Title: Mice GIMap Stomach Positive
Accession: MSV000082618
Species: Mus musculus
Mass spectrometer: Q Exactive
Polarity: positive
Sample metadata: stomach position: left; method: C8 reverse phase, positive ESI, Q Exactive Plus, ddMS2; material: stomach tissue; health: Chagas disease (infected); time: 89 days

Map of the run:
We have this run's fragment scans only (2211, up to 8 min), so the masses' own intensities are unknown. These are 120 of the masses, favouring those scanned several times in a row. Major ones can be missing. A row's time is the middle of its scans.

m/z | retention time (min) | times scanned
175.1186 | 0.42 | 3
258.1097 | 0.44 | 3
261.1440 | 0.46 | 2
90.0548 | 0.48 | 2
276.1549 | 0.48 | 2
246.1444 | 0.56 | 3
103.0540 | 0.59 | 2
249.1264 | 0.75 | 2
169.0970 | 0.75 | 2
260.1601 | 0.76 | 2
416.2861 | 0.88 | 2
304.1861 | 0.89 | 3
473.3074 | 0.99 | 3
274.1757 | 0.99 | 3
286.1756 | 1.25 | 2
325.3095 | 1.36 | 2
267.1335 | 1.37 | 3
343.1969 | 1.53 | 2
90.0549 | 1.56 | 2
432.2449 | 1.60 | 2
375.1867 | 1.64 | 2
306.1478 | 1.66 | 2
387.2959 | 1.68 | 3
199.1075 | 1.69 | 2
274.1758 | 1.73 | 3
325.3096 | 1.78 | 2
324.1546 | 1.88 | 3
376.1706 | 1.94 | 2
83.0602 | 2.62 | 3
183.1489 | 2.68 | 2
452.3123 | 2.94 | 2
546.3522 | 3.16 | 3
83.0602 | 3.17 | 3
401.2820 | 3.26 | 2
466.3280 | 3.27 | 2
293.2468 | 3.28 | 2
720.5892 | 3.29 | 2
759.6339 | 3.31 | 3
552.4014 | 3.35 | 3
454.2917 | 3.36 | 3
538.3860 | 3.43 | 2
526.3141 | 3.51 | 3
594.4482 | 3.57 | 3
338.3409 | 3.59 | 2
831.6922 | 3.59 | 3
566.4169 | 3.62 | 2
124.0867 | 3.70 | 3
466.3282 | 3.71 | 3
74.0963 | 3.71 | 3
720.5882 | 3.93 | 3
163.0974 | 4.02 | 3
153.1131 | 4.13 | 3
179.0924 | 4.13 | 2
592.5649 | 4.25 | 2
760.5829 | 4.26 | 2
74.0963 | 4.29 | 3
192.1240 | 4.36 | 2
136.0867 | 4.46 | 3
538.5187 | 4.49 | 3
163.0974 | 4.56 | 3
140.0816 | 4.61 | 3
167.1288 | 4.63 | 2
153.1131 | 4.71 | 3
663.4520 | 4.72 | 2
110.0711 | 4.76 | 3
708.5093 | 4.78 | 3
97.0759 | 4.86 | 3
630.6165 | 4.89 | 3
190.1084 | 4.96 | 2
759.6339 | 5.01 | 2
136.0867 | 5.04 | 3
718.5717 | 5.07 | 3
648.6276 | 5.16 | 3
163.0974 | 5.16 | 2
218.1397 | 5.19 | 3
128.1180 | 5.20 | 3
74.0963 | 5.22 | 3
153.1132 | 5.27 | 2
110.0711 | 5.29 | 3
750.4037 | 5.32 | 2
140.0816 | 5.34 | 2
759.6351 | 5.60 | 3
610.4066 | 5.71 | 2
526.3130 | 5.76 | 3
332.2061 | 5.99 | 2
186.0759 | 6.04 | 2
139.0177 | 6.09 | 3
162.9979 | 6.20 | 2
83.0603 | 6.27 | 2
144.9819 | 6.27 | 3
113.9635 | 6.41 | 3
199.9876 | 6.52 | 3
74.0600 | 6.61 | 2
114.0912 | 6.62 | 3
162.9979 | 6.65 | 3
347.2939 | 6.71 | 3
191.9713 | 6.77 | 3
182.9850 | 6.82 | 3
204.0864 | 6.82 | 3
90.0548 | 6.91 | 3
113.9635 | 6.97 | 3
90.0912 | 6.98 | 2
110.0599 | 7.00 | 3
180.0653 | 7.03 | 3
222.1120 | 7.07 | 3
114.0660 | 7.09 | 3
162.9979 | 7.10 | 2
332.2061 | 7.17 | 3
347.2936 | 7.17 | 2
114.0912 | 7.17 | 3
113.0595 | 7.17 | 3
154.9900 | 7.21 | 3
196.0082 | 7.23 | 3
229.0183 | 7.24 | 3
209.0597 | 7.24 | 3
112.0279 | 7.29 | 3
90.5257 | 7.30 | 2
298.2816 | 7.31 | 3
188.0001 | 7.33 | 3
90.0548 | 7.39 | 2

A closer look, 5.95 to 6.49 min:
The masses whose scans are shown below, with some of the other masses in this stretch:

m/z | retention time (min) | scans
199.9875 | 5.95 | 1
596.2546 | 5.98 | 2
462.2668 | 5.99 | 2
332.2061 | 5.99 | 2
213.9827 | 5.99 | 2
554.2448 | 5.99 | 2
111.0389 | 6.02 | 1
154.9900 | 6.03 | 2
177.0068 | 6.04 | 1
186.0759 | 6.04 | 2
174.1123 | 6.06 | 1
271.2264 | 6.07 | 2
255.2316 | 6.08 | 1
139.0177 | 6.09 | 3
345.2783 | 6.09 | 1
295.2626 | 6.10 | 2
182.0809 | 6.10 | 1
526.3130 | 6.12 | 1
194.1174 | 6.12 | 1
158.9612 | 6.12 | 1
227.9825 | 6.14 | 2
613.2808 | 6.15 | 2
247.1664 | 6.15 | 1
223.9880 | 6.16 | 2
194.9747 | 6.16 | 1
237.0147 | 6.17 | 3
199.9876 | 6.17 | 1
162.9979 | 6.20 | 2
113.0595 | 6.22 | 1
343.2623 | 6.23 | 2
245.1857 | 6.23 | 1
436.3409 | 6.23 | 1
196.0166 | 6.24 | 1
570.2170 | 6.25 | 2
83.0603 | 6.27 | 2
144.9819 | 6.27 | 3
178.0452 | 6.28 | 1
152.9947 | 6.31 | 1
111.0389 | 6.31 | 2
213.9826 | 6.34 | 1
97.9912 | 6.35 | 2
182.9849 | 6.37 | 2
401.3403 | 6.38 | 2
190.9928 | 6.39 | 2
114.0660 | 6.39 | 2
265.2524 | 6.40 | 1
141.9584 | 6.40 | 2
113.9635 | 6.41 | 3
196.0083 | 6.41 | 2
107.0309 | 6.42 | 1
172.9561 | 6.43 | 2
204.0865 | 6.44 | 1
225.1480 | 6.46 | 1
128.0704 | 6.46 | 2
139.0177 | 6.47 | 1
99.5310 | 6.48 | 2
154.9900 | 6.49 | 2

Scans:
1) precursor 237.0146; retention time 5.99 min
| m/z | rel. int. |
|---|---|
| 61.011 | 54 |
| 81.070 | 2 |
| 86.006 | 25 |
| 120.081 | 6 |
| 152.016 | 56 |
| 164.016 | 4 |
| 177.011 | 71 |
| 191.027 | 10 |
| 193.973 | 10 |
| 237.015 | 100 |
[M+H]+ of C10H8N2OS2; best candidate, uncertain: 2-(4,5-dihydro-1,3-thiazol-2-yl)-1,3-benzothiazol-6-ol, Oc1ccc2nc(C3=NCCS3)sc2c1. Confidence 0.52. Class: Benzothiazoles.
Structure candidates for C10H8N2OS2 [M+H]+, most likely first: 2-(4,5-dihydro-1,3-thiazol-2-yl)-1,3-benzothiazol-6-ol, Oc1ccc2nc(C3=NCCS3)sc2c1 52%; 2-(4,5-dihydro-1,3-thiazol-2-yl)-1,2-benzothiazol-3-one, O=c1c2ccccc2sn1C1=NCCS1 4%; 2-(4,5-dihydro-1,3-thiazol-2-yl)-1,3-benzothiazol-4-ol, Oc1cccc2sc(C3=NCCS3)nc12 4%; not listed 40%
Peak formulas, by exact mass: 61.011 C2H5S+; 86.006 C3H4NS+; 152.016 C7H6NOS+ (C3H3NS lost); 164.016 C8H6NOS+ (C2H3NS lost); 177.011 C8H5N2OS+ (C2H4S lost); 191.027 C9H7N2OS+ (CH2S lost); 237.015 precursor

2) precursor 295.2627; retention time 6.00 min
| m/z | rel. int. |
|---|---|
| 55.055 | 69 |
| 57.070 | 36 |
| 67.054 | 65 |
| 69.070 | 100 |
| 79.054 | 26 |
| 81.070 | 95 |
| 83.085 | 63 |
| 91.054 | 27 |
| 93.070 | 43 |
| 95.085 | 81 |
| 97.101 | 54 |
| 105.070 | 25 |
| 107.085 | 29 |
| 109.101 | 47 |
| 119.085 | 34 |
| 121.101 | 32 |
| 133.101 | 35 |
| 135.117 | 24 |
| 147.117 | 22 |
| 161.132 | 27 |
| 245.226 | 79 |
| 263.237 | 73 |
Tentatively the lipid FA 18:1;O methyl ester (C19H36O3, [M+H-H2O]+). Confidence 0.66.
Peak formulas, by exact mass: 55.055 C4H7+; 57.070 C4H9+; 67.054 C5H7+; 69.070 C5H9+; 79.054 C6H7+; 81.070 C6H9+; 83.085 C6H11+; 91.054 C7H7+; 93.070 C7H9+; 95.085 C7H11+; 97.101 C7H13+; 105.070 C8H9+; 107.085 C8H11+; 109.101 C8H13+; 119.085 C9H11+; 121.101 C9H13+; 133.101 C10H13+; 135.117 C10H15+; 147.117 C11H15+; 161.132 C12H17+; 245.226 C18H29+; 263.237 C18H31O+ (CH4O lost)

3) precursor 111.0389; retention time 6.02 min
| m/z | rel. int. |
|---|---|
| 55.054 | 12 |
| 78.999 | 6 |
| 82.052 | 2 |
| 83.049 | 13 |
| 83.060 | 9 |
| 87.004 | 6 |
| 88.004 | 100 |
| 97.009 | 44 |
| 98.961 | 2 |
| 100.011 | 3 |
Unknown.

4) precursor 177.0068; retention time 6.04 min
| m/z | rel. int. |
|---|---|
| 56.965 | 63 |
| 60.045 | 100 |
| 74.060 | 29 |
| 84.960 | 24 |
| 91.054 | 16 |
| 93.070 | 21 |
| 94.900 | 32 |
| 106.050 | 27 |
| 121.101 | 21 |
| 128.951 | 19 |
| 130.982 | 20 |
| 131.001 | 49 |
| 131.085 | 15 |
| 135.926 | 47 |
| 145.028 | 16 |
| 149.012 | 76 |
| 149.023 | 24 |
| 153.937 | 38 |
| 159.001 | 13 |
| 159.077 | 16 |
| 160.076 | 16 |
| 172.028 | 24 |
Likely calcium adduct ion: CaC4H9O5+. This scan alone may not settle the call. Confidence 0.73.

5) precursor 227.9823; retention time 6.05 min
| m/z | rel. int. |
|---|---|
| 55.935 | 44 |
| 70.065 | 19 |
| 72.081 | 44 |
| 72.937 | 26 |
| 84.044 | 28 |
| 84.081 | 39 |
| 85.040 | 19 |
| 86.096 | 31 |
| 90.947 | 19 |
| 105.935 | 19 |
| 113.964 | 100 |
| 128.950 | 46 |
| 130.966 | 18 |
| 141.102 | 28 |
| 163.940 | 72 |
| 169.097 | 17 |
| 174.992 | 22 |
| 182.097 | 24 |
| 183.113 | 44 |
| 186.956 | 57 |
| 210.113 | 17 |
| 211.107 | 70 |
Reads as inorganic or metal-containing ion. Confidence 0.80.

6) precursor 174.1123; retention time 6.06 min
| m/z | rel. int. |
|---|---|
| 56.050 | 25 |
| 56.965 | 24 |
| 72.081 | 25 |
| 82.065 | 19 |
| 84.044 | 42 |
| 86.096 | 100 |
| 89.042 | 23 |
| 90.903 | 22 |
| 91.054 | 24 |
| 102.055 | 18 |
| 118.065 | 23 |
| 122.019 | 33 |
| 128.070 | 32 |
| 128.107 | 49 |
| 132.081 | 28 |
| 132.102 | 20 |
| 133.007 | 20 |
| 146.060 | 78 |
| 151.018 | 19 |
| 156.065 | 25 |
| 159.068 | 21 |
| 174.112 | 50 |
Likely formula C8H15NO3 ([M+H]+, ion C8H16NO3+).

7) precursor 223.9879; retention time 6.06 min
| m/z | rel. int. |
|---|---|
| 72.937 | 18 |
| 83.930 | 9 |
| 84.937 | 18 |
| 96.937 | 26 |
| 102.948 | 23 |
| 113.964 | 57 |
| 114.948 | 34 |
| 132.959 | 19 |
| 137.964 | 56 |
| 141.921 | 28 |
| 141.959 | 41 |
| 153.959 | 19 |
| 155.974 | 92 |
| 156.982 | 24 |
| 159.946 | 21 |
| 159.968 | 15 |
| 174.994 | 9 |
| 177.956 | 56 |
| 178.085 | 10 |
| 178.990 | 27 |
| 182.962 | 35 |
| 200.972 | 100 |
Reads as inorganic or metal-containing ion. Confidence 0.80.

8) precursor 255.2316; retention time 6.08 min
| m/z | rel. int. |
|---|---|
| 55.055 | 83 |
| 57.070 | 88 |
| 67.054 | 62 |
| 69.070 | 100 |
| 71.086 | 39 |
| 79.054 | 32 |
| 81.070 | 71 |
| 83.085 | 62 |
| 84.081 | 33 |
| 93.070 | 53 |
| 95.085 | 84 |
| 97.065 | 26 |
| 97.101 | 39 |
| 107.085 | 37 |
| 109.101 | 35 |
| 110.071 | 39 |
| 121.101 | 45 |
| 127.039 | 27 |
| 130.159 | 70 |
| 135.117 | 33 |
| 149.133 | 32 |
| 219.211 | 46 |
Mass differences fit 2 H2O to 219.211. Fragments with one fitting formula: 109.101 C8H13+, 97.101 C7H13+, 97.065 C6H9O+, 95.085 C7H11+, 83.085 C6H11+, 81.070 C6H9+, 71.086 C5H11+, 69.070 C5H9+, 67.054 C5H7+, 57.070 C4H9+, 55.055 C4H7+.

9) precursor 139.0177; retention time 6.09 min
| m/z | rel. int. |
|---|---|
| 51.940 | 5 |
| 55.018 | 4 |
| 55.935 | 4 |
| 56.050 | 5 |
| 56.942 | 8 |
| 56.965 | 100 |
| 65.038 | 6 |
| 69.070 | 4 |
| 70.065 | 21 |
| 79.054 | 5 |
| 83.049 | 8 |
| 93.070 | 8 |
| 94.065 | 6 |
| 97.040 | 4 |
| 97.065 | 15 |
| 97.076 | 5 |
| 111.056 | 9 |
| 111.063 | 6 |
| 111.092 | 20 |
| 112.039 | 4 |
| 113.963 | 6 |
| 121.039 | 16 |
Reads as inorganic or metal-containing ion. This scan alone may not settle the call. Confidence 0.78.

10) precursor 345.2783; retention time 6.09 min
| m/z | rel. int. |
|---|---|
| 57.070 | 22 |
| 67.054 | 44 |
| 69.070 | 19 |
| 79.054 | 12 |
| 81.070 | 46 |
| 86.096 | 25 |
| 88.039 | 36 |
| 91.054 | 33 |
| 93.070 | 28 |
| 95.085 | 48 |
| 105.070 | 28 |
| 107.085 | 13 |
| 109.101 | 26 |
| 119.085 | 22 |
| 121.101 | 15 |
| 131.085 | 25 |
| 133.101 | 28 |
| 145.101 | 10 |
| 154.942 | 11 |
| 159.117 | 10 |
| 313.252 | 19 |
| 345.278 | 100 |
Mass differences fit CH4O to 313.252. Fragments with one fitting formula: 159.117 C12H15+, 145.101 C11H13+, 133.101 C10H13+, 131.085 C10H11+, 121.101 C9H13+, 119.085 C9H11+, 109.101 C8H13+, 107.085 C8H11+, 105.070 C8H9+, 95.085 C7H11+, 93.070 C7H9+, 91.054 C7H7+, 88.039 C3H6NO2+, 86.096 C5H12N+, 81.070 C6H9+, 79.054 C6H7+, 69.070 C5H9+, 67.054 C5H7+, 57.070 C4H9+. Possible markers: 91.054 (benzyl or tropylium), 86.096 (leucine or isoleucine immonium).

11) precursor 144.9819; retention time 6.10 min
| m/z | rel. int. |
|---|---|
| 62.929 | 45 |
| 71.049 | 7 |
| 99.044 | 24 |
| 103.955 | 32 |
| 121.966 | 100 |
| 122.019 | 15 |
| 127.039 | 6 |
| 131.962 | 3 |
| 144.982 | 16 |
Reads as inorganic or metal-containing ion. This scan alone may not settle the call. Confidence 0.78.

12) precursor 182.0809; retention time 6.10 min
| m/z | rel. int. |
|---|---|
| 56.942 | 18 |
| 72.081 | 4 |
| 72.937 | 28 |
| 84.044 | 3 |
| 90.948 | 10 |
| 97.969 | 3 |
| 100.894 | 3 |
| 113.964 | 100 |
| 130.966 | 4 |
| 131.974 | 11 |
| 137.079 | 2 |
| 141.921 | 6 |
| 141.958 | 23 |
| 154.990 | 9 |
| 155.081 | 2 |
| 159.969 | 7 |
Tentative composition C9H12NO3+. Some main peaks are unassigned, so the spectrum may be mixed.

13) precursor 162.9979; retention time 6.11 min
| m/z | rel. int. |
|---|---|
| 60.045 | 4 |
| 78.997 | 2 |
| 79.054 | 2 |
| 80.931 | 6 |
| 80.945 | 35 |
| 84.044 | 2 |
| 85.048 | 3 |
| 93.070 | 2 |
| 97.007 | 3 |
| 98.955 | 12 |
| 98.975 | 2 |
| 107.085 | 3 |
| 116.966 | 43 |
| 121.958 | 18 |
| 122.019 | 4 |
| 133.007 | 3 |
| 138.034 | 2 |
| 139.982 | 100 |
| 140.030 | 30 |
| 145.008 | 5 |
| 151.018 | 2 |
Reads as inorganic or metal-containing ion. This scan alone may not settle the call. Confidence 0.78.

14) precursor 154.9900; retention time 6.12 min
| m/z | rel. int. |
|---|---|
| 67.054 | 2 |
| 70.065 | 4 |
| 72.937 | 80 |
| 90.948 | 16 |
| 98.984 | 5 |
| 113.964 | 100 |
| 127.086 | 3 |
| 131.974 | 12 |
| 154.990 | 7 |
Reads as inorganic or metal-containing ion. Confidence 0.80.

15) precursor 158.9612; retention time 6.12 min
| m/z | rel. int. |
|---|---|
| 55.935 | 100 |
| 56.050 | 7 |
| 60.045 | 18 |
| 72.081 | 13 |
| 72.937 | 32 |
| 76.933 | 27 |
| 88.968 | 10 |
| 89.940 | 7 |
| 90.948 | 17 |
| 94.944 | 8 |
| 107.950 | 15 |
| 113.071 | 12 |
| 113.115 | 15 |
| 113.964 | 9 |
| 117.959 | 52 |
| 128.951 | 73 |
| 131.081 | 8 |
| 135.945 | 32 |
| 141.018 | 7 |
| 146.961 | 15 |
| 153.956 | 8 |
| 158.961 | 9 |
Likely iron adduct ion: FeC3H5NO3+. Confidence 0.97.

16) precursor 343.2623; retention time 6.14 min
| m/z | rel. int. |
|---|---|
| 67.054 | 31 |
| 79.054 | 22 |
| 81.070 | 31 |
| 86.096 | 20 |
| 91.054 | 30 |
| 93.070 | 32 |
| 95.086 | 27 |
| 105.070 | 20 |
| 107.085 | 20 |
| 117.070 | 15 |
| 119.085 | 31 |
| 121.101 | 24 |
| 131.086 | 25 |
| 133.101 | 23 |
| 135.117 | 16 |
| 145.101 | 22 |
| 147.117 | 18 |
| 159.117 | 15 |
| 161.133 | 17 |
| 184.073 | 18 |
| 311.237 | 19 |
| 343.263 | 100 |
Mass differences fit CH4O to 311.237. Fragments with one fitting formula: 161.133 C12H17+, 159.117 C12H15+, 147.117 C11H15+, 145.101 C11H13+, 135.117 C10H15+, 133.101 C10H13+, 131.086 C10H11+, 121.101 C9H13+, 119.085 C9H11+, 117.070 C9H9+, 107.085 C8H11+, 105.070 C8H9+, 95.086 C7H11+, 93.070 C7H9+, 91.054 C7H7+, 86.096 C5H12N+, 81.070 C6H9+, 79.054 C6H7+, 67.054 C5H7+. Possible markers: 91.054 (benzyl or tropylium).

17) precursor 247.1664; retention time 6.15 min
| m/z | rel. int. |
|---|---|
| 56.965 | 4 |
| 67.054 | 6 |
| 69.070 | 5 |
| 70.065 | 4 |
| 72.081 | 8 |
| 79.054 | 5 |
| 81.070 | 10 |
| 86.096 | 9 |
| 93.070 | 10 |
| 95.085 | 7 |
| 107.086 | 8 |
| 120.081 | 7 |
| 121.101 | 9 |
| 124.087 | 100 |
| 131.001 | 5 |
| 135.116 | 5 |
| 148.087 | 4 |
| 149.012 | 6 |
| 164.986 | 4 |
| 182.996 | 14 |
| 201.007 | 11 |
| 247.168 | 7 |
Tentative composition C12H19N6+. Confidence 0.84.
Peak formulas, by exact mass: 67.054 C5H7+; 69.070 C5H9+; 70.065 C4H8N+; 72.081 C4H10N+; 79.054 C6H7+; 81.070 C6H9+; 86.096 C5H12N+; 93.070 C7H9+; 95.085 C7H11+; 107.086 C8H11+; 120.081 C8H10N+; 124.087 C6H10N3+; 148.087 C8H10N3+ (C4H9N3 lost); 247.168 precursor

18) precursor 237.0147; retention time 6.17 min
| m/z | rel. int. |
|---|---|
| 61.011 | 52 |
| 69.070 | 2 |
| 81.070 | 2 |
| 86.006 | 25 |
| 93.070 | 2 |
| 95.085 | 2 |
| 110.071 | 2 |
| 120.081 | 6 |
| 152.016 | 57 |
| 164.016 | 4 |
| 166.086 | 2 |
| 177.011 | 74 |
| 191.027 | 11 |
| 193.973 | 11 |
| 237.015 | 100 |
[M+H]+ of C10H8N2OS2; best candidate, uncertain: 2-(4,5-dihydro-1,3-thiazol-2-yl)-1,3-benzothiazol-6-ol, Oc1ccc2nc(C3=NCCS3)sc2c1. Confidence 0.52. Class: Benzothiazoles.
Structure candidates for C10H8N2OS2 [M+H]+, most likely first: 2-(4,5-dihydro-1,3-thiazol-2-yl)-1,3-benzothiazol-6-ol, Oc1ccc2nc(C3=NCCS3)sc2c1 52%; 2-(4,5-dihydro-1,3-thiazol-2-yl)-1,2-benzothiazol-3-one, O=c1c2ccccc2sn1C1=NCCS1 4%; 2-(4,5-dihydro-1,3-thiazol-2-yl)-1,3-benzothiazol-4-ol, Oc1cccc2sc(C3=NCCS3)nc12 4%; not listed 40%
Peak formulas, by exact mass: 61.011 C2H5S+; 86.006 C3H4NS+; 152.016 C7H6NOS+ (C3H3NS lost); 164.016 C8H6NOS+ (C2H3NS lost); 177.011 C8H5N2OS+ (C2H4S lost); 191.027 C9H7N2OS+ (CH2S lost); 237.015 precursor

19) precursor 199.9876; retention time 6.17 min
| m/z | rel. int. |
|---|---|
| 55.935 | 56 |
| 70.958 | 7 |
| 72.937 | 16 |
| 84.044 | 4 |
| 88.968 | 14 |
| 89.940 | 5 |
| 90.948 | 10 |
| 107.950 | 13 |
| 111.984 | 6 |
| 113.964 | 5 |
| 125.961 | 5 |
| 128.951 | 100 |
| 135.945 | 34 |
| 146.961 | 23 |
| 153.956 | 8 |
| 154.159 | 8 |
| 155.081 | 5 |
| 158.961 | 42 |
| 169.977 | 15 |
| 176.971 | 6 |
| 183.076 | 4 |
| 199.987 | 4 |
Reads as inorganic or metal-containing ion. Confidence 0.80.

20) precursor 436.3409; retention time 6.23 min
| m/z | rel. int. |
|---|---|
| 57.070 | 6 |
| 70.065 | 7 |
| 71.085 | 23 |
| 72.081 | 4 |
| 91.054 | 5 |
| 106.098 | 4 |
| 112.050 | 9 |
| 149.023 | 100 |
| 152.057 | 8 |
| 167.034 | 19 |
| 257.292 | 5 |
Likely formula C26H42O4 ([M+NH4]+, ion C26H46NO4+). Confidence 0.91. Class: Benzene and substituted derivatives.
Structure candidates for C26H42O4 [M+NH4]+, most likely first: Dinonyl phthalate, CCCCCCCCCOC(=O)c1ccccc1C(=O)OCCCCCCCCC 11%; Octyl decyl phthalate, CCCCCCCCCCOC(=O)c1ccccc1C(=O)OCCCCCCCC 5%; 1-O-heptyl 2-O-undecyl benzene-1,2-dicarboxylate, CCCCCCCCCCCOC(=O)c1ccccc1C(=O)OCCCCCCC 4%; bis(2-ethylheptyl) benzene-1,2-dicarboxylate, CCCCCC(CC)COC(=O)c1ccccc1C(=O)OCC(CC)CCCCC 3%; not listed 77%
Peak formulas, by exact mass: 57.070 C4H9+; 71.085 C5H11+; 91.054 C7H7+; 149.023 C8H5O3+; 167.034 C8H7O4+

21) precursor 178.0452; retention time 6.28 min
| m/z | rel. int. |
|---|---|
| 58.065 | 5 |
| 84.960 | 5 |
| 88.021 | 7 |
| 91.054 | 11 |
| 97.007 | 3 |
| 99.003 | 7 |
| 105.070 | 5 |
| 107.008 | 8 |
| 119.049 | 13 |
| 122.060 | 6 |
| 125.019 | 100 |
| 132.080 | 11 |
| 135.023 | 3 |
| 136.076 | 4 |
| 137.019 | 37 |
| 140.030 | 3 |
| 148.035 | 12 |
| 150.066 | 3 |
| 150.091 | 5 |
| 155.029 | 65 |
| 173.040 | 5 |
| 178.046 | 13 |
Mass differences fit CH2O to 148.035. Fragments with one fitting formula: 122.060 C7H8NO+, 105.070 C8H9+.

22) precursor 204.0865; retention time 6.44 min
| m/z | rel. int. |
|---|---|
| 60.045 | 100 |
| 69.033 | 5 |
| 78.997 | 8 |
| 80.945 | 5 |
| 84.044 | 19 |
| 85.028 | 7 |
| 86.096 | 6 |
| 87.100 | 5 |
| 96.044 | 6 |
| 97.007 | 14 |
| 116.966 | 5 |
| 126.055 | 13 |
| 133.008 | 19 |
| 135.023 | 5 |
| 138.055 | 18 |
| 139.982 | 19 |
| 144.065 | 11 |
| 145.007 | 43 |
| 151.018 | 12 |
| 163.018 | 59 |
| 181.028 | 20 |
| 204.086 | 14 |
Composition C8H14NO5+; not identified further. Some main peaks are unassigned, so the spectrum may be mixed.

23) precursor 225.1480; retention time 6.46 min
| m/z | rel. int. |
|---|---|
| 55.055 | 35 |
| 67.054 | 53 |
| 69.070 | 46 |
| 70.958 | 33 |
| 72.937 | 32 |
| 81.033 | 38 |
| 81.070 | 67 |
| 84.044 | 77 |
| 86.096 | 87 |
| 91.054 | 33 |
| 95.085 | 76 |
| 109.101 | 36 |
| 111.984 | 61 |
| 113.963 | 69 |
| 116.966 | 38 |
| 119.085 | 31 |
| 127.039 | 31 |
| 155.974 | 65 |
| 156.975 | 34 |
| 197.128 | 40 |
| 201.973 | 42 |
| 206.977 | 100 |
Fragments with one fitting formula: 127.039 C6H7O3+, 119.085 C9H11+, 109.101 C8H13+, 95.085 C7H11+, 91.054 C7H7+, 86.096 C5H12N+, 81.070 C6H9+, 81.033 C5H5O+, 69.070 C5H9+, 67.054 C5H7+, 55.055 C4H7+. Possible markers: 91.054 (benzyl or tropylium), 86.096 (leucine or isoleucine immonium).

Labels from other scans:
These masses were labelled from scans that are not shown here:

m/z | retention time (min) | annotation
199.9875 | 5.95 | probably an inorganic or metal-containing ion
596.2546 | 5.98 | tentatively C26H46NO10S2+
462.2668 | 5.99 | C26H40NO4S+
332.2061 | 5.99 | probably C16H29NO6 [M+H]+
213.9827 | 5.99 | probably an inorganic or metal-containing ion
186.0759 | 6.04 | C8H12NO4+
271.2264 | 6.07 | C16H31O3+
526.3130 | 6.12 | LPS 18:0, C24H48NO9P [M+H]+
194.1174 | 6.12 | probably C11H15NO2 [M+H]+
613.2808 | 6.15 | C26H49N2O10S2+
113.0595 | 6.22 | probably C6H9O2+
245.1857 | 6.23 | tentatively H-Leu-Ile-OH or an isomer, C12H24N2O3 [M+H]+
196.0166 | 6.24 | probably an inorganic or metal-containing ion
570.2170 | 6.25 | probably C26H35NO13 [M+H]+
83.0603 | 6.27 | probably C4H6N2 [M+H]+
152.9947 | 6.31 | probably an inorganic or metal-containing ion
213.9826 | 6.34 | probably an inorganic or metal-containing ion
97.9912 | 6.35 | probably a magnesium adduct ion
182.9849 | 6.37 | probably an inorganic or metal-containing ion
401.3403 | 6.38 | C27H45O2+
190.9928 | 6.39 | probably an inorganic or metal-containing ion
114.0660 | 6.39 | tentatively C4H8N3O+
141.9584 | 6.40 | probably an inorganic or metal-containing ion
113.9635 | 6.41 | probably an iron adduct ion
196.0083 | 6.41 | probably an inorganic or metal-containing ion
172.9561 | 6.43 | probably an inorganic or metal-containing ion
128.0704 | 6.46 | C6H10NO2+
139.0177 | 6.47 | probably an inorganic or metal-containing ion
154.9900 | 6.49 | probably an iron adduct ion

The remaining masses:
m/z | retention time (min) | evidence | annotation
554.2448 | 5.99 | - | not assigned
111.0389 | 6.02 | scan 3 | not assigned
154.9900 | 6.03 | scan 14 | probably an inorganic or metal-containing ion
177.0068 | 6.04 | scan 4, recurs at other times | probably a calcium adduct ion (perhaps background, or a peak's tail)
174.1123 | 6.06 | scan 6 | probably C8H15NO3 [M+H]+
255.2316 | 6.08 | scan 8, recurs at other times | not assigned (perhaps background, or a peak's tail)
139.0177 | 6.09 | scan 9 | probably an inorganic or metal-containing ion
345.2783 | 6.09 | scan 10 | not assigned
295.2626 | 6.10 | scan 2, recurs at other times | tentatively FA 18:1;O methyl ester, C19H36O3 [M+H-H2O]+ (perhaps background, or a peak's tail)
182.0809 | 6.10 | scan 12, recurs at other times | tentatively C9H12NO3+ (the spectrum may be mixed) (perhaps background, or a peak's tail)
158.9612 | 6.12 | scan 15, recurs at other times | probably an iron adduct ion (perhaps background, or a peak's tail)
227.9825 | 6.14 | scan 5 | probably an inorganic or metal-containing ion
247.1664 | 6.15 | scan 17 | tentatively C12H19N6+
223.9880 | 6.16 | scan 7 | probably an inorganic or metal-containing ion
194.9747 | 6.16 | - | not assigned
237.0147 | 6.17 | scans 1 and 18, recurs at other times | tentatively 2-(4,5-dihydro-1,3-thiazol-2-yl)-1,3-benzothiazol-6-ol, C10H8N2OS2 [M+H]+ (perhaps background, or a peak's tail)
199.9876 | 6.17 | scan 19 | probably an inorganic or metal-containing ion
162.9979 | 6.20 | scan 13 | probably an inorganic or metal-containing ion
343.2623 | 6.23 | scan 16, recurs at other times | not assigned (perhaps background, or a peak's tail)
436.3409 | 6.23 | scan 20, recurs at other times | probably C26H42O4 [M+NH4]+ (perhaps background, or a peak's tail)
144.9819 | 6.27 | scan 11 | probably an inorganic or metal-containing ion
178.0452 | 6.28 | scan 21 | not assigned
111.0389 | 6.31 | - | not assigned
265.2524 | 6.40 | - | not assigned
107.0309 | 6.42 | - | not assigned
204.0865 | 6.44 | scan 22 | probably C8H14NO5+ (the spectrum may be mixed)
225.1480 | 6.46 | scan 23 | not assigned
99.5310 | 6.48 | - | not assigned